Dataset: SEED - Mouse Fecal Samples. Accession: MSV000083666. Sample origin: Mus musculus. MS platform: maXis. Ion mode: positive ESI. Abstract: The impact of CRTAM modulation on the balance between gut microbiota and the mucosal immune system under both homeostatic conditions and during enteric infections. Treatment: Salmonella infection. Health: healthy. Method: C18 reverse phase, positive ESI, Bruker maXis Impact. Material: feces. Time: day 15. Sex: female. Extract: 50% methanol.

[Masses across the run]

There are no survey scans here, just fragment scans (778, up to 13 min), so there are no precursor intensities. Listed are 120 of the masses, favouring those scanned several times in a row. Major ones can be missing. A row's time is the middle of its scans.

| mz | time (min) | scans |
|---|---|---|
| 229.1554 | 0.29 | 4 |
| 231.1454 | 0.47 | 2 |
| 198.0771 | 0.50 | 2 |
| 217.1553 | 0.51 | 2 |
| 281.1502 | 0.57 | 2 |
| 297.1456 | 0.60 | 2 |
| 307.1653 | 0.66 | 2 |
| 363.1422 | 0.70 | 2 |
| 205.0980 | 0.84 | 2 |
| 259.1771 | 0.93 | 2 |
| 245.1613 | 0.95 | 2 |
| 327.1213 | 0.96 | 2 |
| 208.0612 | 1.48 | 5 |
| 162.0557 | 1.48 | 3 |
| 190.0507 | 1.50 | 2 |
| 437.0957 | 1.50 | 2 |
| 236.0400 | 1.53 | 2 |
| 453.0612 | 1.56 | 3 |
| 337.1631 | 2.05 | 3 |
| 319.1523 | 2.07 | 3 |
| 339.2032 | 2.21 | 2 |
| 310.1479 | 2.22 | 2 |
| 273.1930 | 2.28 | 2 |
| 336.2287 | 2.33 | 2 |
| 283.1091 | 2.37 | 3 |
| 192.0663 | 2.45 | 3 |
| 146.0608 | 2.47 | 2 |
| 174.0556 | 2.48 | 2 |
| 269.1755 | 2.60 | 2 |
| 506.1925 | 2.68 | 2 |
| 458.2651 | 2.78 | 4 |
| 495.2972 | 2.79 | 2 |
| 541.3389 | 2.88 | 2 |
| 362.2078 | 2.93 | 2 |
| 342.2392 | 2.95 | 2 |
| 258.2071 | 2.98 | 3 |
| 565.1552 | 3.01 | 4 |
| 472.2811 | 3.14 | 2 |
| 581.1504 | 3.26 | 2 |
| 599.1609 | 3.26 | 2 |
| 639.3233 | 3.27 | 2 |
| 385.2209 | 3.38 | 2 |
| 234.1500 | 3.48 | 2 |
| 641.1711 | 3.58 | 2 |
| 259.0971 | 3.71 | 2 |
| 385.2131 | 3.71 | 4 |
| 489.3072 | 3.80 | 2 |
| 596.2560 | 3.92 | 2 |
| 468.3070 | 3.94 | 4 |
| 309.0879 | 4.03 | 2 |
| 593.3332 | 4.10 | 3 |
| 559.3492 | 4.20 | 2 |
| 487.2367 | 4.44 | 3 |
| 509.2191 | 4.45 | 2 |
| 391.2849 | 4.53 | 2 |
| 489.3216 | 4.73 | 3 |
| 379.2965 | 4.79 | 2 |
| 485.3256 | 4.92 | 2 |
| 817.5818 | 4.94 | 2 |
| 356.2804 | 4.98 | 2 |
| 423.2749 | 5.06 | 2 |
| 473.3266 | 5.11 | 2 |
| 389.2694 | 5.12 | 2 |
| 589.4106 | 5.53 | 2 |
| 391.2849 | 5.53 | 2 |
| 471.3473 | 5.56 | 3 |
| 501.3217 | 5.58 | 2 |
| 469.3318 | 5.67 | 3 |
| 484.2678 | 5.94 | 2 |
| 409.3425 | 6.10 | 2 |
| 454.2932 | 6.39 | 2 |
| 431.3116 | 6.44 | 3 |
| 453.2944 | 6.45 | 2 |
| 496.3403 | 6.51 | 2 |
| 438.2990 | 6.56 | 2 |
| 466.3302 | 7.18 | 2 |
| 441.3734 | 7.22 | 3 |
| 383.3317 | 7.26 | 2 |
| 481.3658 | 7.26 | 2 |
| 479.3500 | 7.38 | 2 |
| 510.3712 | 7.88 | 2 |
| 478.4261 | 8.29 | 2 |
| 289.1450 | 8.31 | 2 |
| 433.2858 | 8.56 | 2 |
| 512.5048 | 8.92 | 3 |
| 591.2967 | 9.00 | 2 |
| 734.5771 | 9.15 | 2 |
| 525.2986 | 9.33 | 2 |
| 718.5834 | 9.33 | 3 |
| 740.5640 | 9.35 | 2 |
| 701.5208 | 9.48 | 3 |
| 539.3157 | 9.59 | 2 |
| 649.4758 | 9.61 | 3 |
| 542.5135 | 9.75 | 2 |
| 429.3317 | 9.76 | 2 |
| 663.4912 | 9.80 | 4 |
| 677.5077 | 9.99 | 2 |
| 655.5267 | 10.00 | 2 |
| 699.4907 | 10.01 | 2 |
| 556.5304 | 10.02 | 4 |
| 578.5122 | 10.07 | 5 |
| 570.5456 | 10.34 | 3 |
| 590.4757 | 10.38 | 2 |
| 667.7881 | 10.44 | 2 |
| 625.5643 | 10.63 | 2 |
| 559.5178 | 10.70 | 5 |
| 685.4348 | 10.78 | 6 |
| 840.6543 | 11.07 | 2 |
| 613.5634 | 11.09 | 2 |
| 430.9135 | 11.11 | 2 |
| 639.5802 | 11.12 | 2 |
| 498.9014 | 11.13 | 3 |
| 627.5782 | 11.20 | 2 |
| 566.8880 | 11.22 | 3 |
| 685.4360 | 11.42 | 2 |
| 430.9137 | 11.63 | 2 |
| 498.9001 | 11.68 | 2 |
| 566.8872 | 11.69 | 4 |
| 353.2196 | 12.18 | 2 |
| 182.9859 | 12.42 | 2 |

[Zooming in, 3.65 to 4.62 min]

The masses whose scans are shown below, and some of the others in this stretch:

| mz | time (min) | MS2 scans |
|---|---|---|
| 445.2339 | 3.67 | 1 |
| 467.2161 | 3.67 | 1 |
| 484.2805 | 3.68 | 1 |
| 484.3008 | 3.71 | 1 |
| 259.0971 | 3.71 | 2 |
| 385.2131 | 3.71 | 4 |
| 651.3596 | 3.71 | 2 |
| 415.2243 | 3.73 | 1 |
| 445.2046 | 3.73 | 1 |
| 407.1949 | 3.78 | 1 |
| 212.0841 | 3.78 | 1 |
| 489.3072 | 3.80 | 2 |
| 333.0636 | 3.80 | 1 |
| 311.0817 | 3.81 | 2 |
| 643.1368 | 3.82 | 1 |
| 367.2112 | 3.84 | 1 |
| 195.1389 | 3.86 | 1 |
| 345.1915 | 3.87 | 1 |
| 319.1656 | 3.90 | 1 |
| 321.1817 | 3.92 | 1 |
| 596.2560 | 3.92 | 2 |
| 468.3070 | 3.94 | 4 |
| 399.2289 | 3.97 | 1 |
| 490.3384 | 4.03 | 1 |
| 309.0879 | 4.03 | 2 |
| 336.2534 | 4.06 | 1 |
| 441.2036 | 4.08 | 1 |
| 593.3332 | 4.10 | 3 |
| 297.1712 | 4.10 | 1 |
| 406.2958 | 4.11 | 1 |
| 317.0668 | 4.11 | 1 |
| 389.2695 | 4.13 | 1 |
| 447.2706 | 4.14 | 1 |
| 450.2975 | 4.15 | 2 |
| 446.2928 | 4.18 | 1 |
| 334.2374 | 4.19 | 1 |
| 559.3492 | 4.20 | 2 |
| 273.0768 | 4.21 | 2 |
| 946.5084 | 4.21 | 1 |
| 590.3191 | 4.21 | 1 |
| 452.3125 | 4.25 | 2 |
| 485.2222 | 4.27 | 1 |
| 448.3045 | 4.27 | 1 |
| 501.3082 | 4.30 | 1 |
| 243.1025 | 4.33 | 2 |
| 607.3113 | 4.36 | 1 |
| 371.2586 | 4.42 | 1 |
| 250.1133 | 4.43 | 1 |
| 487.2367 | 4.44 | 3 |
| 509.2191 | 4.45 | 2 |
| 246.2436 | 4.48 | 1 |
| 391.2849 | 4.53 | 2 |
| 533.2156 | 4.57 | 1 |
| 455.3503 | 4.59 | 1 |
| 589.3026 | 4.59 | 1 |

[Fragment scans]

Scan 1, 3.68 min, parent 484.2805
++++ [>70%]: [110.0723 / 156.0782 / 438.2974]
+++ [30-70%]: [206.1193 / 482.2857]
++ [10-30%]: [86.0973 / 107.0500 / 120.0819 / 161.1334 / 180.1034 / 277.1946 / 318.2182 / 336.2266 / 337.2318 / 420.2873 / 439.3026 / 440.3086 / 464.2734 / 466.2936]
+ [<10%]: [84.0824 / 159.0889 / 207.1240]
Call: Tentatively CC(=O)NCCCCN(CCCNC(=O)CCc1ccc(O)cc1)C(=O)CCc1ccc(O)cc1 (C27H37N3O5, [M+H]+). A better scan would help confirm this. Confidence 0.60.
Candidates for C27H37N3O5 [M+H]+, with the chance of each:
CC(=O)NCCCCN(CCCNC(=O)CCc1ccc(O)cc1)C(=O)CCc1ccc(O)cc1: 60%
none of these: 40%
Annotated peaks:
84.0824 C5H10N+
86.0973 C5H12N+
107.0500 C7H7O+
110.0723 C5H8N3+
120.0819 C8H10N+
156.0782 C6H10N3O2+
161.1334 C12H17+
180.1034 C10H14NO2+
206.1193 C12H16NO2+
318.2182 C18H28N3O2+
337.2318 C22H29N2O+

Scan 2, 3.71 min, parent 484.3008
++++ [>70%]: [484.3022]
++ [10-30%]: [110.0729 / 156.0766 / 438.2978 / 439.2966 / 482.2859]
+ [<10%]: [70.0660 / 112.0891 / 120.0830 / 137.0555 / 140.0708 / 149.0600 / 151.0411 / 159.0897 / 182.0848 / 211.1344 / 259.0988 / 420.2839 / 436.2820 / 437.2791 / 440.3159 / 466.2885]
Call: Ion formula probably C24H42N3O7+. Confidence 0.66.
Annotated peaks:
70.0660 C4H8N+
110.0729 C5H8N3+
137.0555 C3H9N2O4+
140.0708 C7H10NO2+
149.0600 C9H9O2+
151.0411 C8H7O3+
156.0766 C6H10N3O2+
211.1344 C12H19O3+
259.0988 C15H15O4+
436.2820 C23H38N3O5+
438.2978 C23H40N3O5+
440.3159 C23H42N3O5+
484.3022 precursor

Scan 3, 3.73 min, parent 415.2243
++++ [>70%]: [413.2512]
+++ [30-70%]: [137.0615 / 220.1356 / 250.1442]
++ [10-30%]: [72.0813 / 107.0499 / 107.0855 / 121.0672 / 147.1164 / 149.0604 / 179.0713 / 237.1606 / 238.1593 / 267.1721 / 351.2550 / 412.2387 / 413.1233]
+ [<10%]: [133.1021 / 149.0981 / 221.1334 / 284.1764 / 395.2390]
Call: Likely formula C23H30N2O5 ([M+H]+, ion C23H31N2O5+). Confidence 0.92. Likely class: Phenols. A better scan would help confirm this.
Candidates for C23H30N2O5 [M+H]+, with the chance of each:
COc1cc(CCC(=O)NCCCCNC(=O)CCc2ccc(O)cc2)ccc1O (in silico): 17%
none of these: 83%
Annotated peaks:
72.0813 C4H10N+
107.0499 C7H7O+
107.0855 C8H11+
133.1021 C10H13+
137.0615 C8H9O2+
147.1164 C11H15+
149.0604 C9H9O2+
149.0981 C10H13O+
179.0713 C10H11O3+
220.1356 C13H18NO2+
221.1334 C17H17+
237.1606 C13H21N2O2+
238.1593 C17H20N+
250.1442 C14H20NO3+
267.1721 C14H23N2O3+

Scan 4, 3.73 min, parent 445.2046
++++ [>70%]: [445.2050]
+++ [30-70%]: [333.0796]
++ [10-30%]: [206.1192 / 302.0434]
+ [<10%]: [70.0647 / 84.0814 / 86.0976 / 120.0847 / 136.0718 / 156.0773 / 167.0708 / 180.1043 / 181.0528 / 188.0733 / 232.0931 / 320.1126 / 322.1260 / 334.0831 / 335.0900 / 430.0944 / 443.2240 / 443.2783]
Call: Fragments with one fitting formula: 86.0976 C5H12N+, 84.0814 C5H10N+, 70.0647 C4H8N+.

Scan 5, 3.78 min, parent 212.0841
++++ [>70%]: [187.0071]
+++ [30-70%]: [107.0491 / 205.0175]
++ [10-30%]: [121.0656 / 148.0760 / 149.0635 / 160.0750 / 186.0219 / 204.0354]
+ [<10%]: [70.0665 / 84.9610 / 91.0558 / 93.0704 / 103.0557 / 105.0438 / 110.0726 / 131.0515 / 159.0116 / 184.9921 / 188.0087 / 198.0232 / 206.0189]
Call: Fragments with one fitting formula: 103.0557 C8H7+, 93.0704 C7H9+, 91.0558 C7H7+, 70.0665 C4H8N+.

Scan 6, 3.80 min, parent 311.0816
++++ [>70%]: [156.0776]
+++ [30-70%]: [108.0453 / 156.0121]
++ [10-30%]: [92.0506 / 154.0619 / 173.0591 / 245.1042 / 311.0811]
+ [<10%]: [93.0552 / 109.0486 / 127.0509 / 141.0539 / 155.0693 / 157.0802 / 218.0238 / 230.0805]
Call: Likely Sulfadimethoxine, COc1cc(NS(=O)(=O)c2ccc(N)cc2)nc(OC)n1 (C12H14N4O4S, [M+H]+). Confidence 0.79. Likely class: Benzene and substituted derivatives.
Candidates for C12H14N4O4S [M+H]+, with the chance of each:
Sulfadimethoxine, COc1cc(NS(=O)(=O)c2ccc(N)cc2)nc(OC)n1: 79%
sulphamoprine, COc1cc(OC)nc(NS(=O)(=O)c2ccc(N)cc2)n1: 9%
Sulfadoxine, COc1ncnc(NS(=O)(=O)c2ccc(N)cc2)c1OC: 5%
none of these: 7%
Annotated peaks:
92.0506 C6H6N+ (piece *c1ccc(N)cc1)
108.0453 C6H6NO+
127.0509 C5H7N2O2+
154.0619 C6H8N3O2+ (piece *Nc1cc(OC)nc(OC)n1)
156.0121 C6H6NO2S+ (piece *S(=O)(=O)c1ccc(N)cc1)
156.0776 C6H10N3O2+ (piece *Nc1cc(OC)nc(OC)n1)
218.0238 C6H8N3O4S+ (piece *S(=O)(=O)Nc1cc(OC)nc(OC)n1)
245.1042 C12H13N4O2+
311.0811 precursor

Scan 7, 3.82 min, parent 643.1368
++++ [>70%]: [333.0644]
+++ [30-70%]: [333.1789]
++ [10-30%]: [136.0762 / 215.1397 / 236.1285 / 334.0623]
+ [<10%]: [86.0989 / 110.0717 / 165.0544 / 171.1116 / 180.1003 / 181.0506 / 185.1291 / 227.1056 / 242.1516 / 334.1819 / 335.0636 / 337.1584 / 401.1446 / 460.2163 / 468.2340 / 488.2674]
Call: Appears at about the same time as scan 6, and together they fit one molecule, C12H14N4O4S, as [M+H]+ there and [2M+Na]+ here. The ion is then C24H28N8NaO8S2+.
Annotated peaks:
110.0717 C5H8N3+
136.0762 C8H10NO+
185.1291 C9H17N2O2+

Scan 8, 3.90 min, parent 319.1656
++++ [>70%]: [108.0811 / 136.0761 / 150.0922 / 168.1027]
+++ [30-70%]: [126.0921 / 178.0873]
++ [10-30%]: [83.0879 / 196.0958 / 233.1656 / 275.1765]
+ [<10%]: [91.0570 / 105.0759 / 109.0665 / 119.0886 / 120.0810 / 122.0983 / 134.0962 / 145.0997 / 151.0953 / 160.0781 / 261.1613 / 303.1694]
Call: Ion formula probably C17H23N2O4+. Confidence 0.72.
Annotated peaks:
108.0811 C7H10N+
109.0665 C7H9O+
120.0810 C8H10N+
122.0983 C8H12N+
126.0921 C7H12NO+
134.0962 C9H12N+
136.0761 C8H10NO+
150.0922 C9H12NO+
160.0781 C10H10NO+
168.1027 C9H14NO2+
178.0873 C10H12NO2+
233.1656 C14H21N2O+
261.1613 C15H21N2O2+
275.1765 C16H23N2O2+

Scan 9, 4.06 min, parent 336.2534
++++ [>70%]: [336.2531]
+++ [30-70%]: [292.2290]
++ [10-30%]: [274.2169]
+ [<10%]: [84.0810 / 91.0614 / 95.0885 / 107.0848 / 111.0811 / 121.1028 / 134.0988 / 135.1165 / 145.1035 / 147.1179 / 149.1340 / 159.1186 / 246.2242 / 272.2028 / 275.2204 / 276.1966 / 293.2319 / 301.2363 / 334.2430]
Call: Ion formula probably C20H34NO3+. Confidence 0.66.
Annotated peaks:
84.0810 C5H10N+
107.0848 C8H11+
111.0811 C7H11O+
121.1028 C9H13+
135.1165 C10H15+
145.1035 C11H13+
147.1179 C11H15+
149.1340 C11H17+
159.1186 C12H15+
246.2242 C17H28N+
272.2028 C18H26NO+
274.2169 C18H28NO+
276.1966 C17H26NO2+
292.2290 C18H30NO2+
336.2531 precursor

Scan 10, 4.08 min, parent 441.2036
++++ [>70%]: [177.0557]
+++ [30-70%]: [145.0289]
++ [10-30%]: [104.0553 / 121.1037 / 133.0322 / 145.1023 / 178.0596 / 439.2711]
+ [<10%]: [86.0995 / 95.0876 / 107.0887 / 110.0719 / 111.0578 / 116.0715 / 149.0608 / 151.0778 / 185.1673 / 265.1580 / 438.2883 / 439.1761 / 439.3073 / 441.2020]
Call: [M+H]+ of C24H28N2O6; probably Diferuloyl putrescine, COc1cc(C=CC(=O)NCCCCNC(=O)C=Cc2ccc(O)c(OC)c2)ccc1O or a near isomer. Confidence 0.76. Likely class: Cinnamic acids and derivatives.
Candidates for C24H28N2O6 [M+H]+, with the chance of each:
Diferuloyl putrescine, COc1cc(C=CC(=O)NCCCCNC(=O)C=Cc2ccc(O)c(OC)c2)ccc1O: 47%
COc1cc(C=CC(=O)N(CCCCN)C(=O)C=Cc2ccc(O)c(OC)c2)ccc1O: 5%
COc1ccc(C=CC(=O)NCCCCNC(=O)C=Cc2ccc(OC)c(O)c2)cc1O: 4%
none of these: 44%
Annotated peaks:
95.0876 C7H11+
116.0715 C5H10NO2+
145.0289 C9H5O2+
145.1023 C11H13+
149.0608 C9H9O2+
177.0557 C10H9O3+
185.1673 C10H21N2O+
441.2020 precursor

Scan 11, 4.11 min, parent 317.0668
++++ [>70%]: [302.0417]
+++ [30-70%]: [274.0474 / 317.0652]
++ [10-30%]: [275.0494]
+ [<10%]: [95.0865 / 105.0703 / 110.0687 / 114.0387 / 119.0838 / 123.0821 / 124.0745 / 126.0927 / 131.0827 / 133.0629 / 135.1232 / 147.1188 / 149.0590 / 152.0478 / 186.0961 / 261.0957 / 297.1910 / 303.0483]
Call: Ion formula C16H13O7+; adduct and structure open. Confidence 0.99. Likely class: Flavonoids.
Annotated peaks:
105.0703 C8H9+
317.0652 precursor

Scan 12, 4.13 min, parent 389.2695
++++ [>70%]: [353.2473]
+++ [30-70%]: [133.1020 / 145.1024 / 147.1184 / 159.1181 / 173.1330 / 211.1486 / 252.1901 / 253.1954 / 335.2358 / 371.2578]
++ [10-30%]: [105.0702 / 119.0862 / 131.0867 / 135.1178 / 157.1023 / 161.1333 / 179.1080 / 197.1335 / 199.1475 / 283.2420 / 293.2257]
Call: Ion formula C24H37O4+; adduct and structure open. Confidence 0.99. Likely class: Steroids and steroid derivatives.
Annotated peaks:
105.0702 C8H9+
119.0862 C9H11+
131.0867 C10H11+
133.1020 C10H13+
135.1178 C10H15+
145.1024 C11H13+
147.1184 C11H15+
157.1023 C12H13+
159.1181 C12H15+
161.1333 C12H17+
173.1330 C13H17+
179.1080 C11H15O2+
197.1335 C15H17+
211.1486 C16H19+
253.1954 C19H25+
283.2420 C21H31+
293.2257 C22H29+
353.2473 C24H33O2+
371.2578 C24H35O3+

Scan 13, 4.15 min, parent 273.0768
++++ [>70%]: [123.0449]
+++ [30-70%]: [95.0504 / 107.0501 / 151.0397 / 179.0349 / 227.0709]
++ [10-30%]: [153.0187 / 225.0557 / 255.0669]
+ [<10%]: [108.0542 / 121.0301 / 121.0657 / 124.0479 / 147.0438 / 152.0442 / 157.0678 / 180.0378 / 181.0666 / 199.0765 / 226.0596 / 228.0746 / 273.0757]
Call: Tentatively BIDD:ER0071, O=C1c2c(O)cc(O)cc2OCC1c1ccc(O)cc1 (C15H12O5, [M+H]+). Confidence 0.52. Likely class: Isoflavonoids.
Candidates for C15H12O5 [M+H]+, with the chance of each:
BIDD:ER0071, O=C1c2c(O)cc(O)cc2OCC1c1ccc(O)cc1: 52%
6-Hydroxydihydrodaidzein, O=C1c2cc(O)c(O)cc2OCC1c1ccc(O)cc1: 18%
8-Hydroxydihydrodaidzein, O=C1c2ccc(O)c(O)c2OCC1c1ccc(O)cc1: 5%
7,8-dihydroxy-3-(4-hydroxyphenyl)-3,4-dihydrochromen-2-one, O=C1Oc2c(ccc(O)c2O)CC1c1ccc(O)cc1: 4%
none of these: 21%
Annotated peaks:
95.0504 C6H7O+
107.0501 C7H7O+
121.0301 C7H5O2+
121.0657 C8H9O+
123.0449 C7H7O2+
151.0397 C8H7O3+
153.0187 C7H5O4+
179.0349 C9H7O4+
181.0666 C13H9O+
199.0765 C13H11O2+
225.0557 C14H9O3+
227.0709 C14H11O3+
255.0669 C15H11O4+
273.0757 precursor

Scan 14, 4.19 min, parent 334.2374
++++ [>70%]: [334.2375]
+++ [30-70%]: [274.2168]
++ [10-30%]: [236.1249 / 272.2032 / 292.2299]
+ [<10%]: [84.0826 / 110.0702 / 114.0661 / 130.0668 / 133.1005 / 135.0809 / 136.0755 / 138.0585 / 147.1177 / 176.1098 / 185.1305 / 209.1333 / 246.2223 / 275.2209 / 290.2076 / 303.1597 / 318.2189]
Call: Ion formula probably C20H32NO3+. Confidence 0.69.
Annotated peaks:
84.0826 C5H10N+
130.0668 C9H8N+
135.0809 C9H11O+
136.0755 C8H10NO+
147.1177 C11H15+
246.2223 C17H28N+
272.2032 C18H26NO+
274.2168 C18H28NO+
292.2299 C18H30NO2+
334.2375 precursor

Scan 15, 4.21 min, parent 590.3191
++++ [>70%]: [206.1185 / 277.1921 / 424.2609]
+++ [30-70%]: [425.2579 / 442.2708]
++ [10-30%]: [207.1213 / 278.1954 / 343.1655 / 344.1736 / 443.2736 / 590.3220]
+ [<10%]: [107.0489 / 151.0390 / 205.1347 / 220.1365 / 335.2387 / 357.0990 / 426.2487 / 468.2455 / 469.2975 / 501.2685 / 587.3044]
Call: Ion formula probably C34H44N3O6+. Confidence 0.57.
Candidates for C34H43N3O6 [M+H]+, with the chance of each:
O=C(CCc1ccc(O)cc1)NCCCCN(CCCNC(=O)CCc1ccc(O)cc1)C(=O)CCc1ccc(O)cc1 (in silico): 14%
none of these: 86%
Annotated peaks:
107.0489 C7H7O+
151.0390 C8H7O3+
205.1347 C12H17N2O+
206.1185 C12H16NO2+
220.1365 C13H18NO2+
277.1921 C16H25N2O2+
335.2387 C24H31O+
343.1655 C19H23N2O4+
424.2609 C25H34N3O3+
426.2487 C29H32NO2+
442.2708 C25H36N3O4+
469.2975 C29H41O5+
501.2685 C32H37O5+
590.3220 precursor

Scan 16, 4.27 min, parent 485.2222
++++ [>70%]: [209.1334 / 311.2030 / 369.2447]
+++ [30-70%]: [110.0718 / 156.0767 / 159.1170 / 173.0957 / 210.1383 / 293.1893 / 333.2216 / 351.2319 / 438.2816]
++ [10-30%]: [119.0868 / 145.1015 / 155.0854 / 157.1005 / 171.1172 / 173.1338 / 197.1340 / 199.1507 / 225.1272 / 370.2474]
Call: Fragments with one fitting formula: 173.1338 C13H17+, 119.0868 C9H11+.

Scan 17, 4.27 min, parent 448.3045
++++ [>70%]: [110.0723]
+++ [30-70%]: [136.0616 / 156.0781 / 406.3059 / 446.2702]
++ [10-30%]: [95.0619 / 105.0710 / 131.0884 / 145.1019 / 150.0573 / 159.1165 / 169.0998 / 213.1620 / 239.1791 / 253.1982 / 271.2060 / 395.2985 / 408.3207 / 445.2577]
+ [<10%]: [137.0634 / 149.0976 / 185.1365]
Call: Fragments with one fitting formula: 145.1019 C11H13+, 105.0710 C8H9+, 95.0619 C5H7N2+.

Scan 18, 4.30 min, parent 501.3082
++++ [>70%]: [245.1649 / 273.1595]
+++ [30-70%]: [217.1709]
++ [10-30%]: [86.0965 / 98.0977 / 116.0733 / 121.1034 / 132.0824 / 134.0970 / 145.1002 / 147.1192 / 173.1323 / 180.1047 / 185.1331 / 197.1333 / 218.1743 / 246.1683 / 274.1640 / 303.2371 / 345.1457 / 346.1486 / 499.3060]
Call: Fragments with one fitting formula: 132.0824 C9H10N+, 121.1034 C9H13+, 98.0977 C6H12N+, 86.0965 C5H12N+.

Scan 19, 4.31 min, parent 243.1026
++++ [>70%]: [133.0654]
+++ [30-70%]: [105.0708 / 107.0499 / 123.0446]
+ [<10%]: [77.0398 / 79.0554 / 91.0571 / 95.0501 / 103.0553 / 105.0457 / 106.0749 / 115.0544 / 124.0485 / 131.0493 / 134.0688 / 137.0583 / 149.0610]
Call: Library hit: Equol; C15H14O3; [M+H]+; Oc1ccc(C2COc3cc(O)ccc3C2)cc1.
Annotated peaks:
79.0554 C6H7+
95.0501 C6H7O+ (piece *c1ccc(O)cc1)
103.0553 C8H7+
105.0708 C8H9+
107.0499 C7H7O+ hydroxybenzyl
123.0446 C7H7O2+
133.0654 C9H9O+
149.0610 C9H9O2+ (piece *C1COc2cc(O)ccc2C1)

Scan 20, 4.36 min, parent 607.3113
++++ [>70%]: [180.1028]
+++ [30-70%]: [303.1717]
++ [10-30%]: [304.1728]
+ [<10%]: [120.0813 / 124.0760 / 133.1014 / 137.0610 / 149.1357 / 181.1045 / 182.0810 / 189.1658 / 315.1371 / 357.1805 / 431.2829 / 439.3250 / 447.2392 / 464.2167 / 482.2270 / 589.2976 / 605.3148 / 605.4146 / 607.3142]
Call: Likely formula C33H42N4O7 ([M+H]+, ion C33H43N4O7+). Confidence 0.84. Likely class: Tetrapyrroles and derivatives.
Annotated peaks:
124.0760 C7H10NO+
133.1014 C10H13+
180.1028 C10H14NO2+
189.1658 C14H21+
303.1717 C17H23N2O3+
431.2829 C27H35N4O+
464.2167 C26H30N3O5+
607.3142 precursor

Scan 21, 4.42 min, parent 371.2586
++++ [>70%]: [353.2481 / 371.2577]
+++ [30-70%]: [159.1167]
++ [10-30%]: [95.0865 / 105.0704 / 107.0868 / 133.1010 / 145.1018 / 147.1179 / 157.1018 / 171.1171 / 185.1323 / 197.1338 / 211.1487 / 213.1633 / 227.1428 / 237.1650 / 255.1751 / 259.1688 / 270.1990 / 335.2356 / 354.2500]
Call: Ion formula C24H35O3+; adduct and structure open. Confidence 1.00. Likely class: Steroids and steroid derivatives.
Annotated peaks:
95.0865 C7H11+
105.0704 C8H9+
107.0868 C8H11+
133.1010 C10H13+
145.1018 C11H13+
147.1179 C11H15+
157.1018 C12H13+
159.1167 C12H15+
171.1171 C13H15+
185.1323 C14H17+
197.1338 C15H17+
211.1487 C16H19+
213.1633 C16H21+
227.1428 C16H19O+
237.1650 C18H21+
255.1751 C18H23O+
259.1688 C17H23O2+
353.2481 C24H33O2+
371.2577 precursor

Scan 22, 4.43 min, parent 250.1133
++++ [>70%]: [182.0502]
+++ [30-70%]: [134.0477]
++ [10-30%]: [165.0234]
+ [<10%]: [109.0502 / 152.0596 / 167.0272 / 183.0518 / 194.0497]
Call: Likely formula C11H15N5S ([M+H]+, ion C11H16N5S+). Confidence 0.98. Likely class: Imidazopyrimidines.
Candidates for C11H15N5S [M+H]+, with the chance of each:
N-(3-methylbut-2-enyl)-2-methylsulfanyl-7H-purin-6-amine, CSc1nc(NCC=C(C)C)c2[nH]cnc2n1: 34%
none of these: 66%
Annotated peaks:
134.0477 C5H4N5+
165.0234 C6H5N4S+
182.0502 C6H8N5S+
194.0497 C7H8N5S+

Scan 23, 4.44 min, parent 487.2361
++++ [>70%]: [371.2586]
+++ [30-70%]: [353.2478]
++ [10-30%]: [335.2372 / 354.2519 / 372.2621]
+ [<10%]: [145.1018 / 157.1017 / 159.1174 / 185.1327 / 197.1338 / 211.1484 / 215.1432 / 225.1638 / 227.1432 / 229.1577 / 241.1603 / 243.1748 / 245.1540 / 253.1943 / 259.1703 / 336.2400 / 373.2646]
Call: Ion formula probably C24H39O8S+. A better scan would help confirm this.

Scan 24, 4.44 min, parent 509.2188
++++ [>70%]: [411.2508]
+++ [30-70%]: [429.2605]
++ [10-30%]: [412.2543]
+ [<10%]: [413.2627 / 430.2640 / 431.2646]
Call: Likely formula C24H38O8S ([M+Na]+, ion C24H38NaO8S+). Confidence 0.99. Likely class: Steroids and steroid derivatives.
Candidates for C24H38O8S [M+Na]+, with the chance of each:
CC(CCC(=O)O)C1CCC2C3C(O)CC4CC(OS(=O)(=O)O)CCC4(C)C3CC(=O)C12C (in silico): 13%
CC(CCC(=O)O)C1CCC2C3C(OS(=O)(=O)O)CC4CC(=O)CCC4(C)C3CC(O)C12C: 13%
CC(CCC(=O)O)C1CCC2C3C(=O)CC4CC(O)CCC4(C)C3CC(OS(=O)(=O)O)C12C (in silico): 3%
none of these: 71%
Annotated peaks:
411.2508 C24H36NaO4+
429.2605 C24H38NaO5+

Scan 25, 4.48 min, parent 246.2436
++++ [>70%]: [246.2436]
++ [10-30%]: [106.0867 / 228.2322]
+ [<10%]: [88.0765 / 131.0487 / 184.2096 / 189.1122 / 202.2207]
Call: Ion formula C14H32NO2+; adduct and structure open. Confidence 1.00.
Annotated peaks:
228.2322 C14H30NO+
246.2436 precursor

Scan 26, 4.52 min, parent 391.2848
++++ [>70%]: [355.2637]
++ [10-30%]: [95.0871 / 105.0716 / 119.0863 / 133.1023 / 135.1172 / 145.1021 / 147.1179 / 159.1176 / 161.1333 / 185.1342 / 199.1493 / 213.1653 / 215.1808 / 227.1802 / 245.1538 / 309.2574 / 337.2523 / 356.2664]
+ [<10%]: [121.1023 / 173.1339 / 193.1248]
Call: cholic acid, C24H40O5, [M+H-H2O]+, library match (level 2). SMILES CC(CCC(=O)O)C1CCC2C3C(O)CC4CC(O)CCC4(C)C3CC(O)C12C The isomer Cygnocholic acid (CC(CCC(=O)O)C1CC(O)C2C3C(O)CC4CC(O)CCC4(C)C3CCC12C) fits about as well.
Annotated peaks:
95.0871 C7H11+
105.0716 C8H9+
119.0863 C9H11+
121.1023 C9H13+
133.1023 C10H13+
135.1172 C10H15+
145.1021 C11H13+
147.1179 C11H15+
159.1176 C12H15+
161.1333 C12H17+
173.1339 C13H17+
185.1342 C14H17+
193.1248 C12H17O2+
199.1493 C15H19+
213.1653 C16H21+
215.1808 C16H23+
227.1802 C17H23+
245.1538 C16H21O2+
309.2574 C23H33+
337.2523 C24H33O+
355.2637 C24H35O2+

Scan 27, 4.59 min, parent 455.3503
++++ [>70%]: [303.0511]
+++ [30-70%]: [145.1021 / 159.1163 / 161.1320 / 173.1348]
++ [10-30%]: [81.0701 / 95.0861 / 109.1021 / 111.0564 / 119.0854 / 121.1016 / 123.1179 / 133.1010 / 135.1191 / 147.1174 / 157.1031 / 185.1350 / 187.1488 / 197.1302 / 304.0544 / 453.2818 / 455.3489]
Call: Ion formula probably C30H47O3+.

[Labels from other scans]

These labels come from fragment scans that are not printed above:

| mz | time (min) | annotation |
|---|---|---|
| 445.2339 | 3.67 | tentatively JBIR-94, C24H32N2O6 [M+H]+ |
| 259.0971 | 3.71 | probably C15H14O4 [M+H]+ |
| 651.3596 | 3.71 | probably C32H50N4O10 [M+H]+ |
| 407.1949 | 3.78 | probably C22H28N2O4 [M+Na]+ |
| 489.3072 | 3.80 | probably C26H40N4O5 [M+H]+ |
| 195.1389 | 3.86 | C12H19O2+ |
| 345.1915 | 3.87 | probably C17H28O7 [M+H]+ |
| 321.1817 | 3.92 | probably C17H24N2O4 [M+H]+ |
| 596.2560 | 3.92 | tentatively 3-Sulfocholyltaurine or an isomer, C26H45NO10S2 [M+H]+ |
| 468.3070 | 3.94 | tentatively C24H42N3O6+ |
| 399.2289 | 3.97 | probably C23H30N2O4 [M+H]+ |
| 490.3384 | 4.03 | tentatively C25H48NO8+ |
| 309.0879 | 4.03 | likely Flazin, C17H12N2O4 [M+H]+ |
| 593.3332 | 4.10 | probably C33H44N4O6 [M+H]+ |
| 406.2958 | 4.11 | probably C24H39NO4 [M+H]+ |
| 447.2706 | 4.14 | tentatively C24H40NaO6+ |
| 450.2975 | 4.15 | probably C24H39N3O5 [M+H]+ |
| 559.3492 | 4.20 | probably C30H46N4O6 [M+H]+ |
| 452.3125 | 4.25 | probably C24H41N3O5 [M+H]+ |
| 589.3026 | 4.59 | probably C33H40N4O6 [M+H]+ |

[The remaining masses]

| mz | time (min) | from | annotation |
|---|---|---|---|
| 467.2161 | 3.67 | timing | probably [M+Na]+ of the molecule that gives 445.2339 (tentatively JBIR-94) |
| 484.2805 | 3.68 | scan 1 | tentatively CC(=O)NCCCCN(CCCNC(=O)CCc1ccc(O)cc1)C(=O)CCc1ccc(O)cc1, C27H37N3O5 [M+H]+ |
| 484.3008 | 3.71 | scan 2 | tentatively C24H42N3O7+ |
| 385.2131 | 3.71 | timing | probably [M+H]+ of the molecule that gives 407.1949 (C22H28N2O4) |
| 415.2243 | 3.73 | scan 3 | probably C23H30N2O5 [M+H]+ |
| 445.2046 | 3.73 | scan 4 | unknown |
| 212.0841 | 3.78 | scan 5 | unknown |
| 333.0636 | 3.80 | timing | probably [M+Na]+ of the molecule that gives 311.0817 (likely Sulfadimethoxine), often an added standard |
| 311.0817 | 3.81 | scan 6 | likely Sulfadimethoxine, C12H14N4O4S [M+H]+, often an added standard |
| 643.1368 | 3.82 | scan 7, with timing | probably [2M+Na]+ of the molecule that gives 311.0817 (likely Sulfadimethoxine), often an added standard |
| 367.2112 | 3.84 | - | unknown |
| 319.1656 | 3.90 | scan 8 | tentatively C17H23N2O4+ |
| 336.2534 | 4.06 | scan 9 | tentatively C20H34NO3+ |
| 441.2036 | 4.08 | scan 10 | likely Diferuloyl putrescine or an isomer, C24H28N2O6 [M+H]+ |
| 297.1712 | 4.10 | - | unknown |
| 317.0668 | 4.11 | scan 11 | C16H13O7+ |
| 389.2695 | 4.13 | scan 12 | C24H37O4+ |
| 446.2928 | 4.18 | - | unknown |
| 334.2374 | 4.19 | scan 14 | tentatively C20H32NO3+ |
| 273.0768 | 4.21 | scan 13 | tentatively BIDD:ER0071, C15H12O5 [M+H]+ |
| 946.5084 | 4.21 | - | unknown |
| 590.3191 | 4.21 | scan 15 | tentatively C34H44N3O6+ |
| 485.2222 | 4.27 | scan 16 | unknown |
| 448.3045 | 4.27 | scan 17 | unknown |
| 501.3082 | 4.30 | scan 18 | unknown |
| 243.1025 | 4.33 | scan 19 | putatively Equol, C15H14O3 [M+H]+ |
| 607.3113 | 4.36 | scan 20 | probably C33H42N4O7 [M+H]+ |
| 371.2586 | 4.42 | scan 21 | C24H35O3+ |
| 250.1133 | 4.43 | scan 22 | probably C11H15N5S [M+H]+ |
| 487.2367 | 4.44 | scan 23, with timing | probably [M+H]+ of the molecule that gives 509.2191 (C24H38O8S) |
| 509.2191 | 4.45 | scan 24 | probably C24H38O8S [M+Na]+ |
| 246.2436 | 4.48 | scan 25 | C14H32NO2+ |
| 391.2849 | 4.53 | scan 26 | putatively cholic acid or an isomer, C24H40O5 [M+H-H2O]+ |
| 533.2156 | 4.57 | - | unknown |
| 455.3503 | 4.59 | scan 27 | tentatively C30H47O3+ |

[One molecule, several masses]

- At 3.67 min, 2 masses probably come from one molecule, tentatively JBIR-94 (C24H32N2O6): 445.2339 [M+H]+ and 467.2161 [M+Na]+.
- At 3.78 min, 2 masses probably come from one molecule, C22H28N2O4: 407.1949 [M+Na]+ and 385.2131 [M+H]+.
- At 3.81 min, 3 masses probably come from one molecule, likely Sulfadimethoxine (C12H14N4O4S), often an added standard: 311.0817 [M+H]+, 333.0636 [M+Na]+ and 643.1368 [2M+Na]+.
- At 4.45 min, 2 masses probably come from one molecule, C24H38O8S: 509.2191 [M+Na]+ and 487.2367 [M+H]+.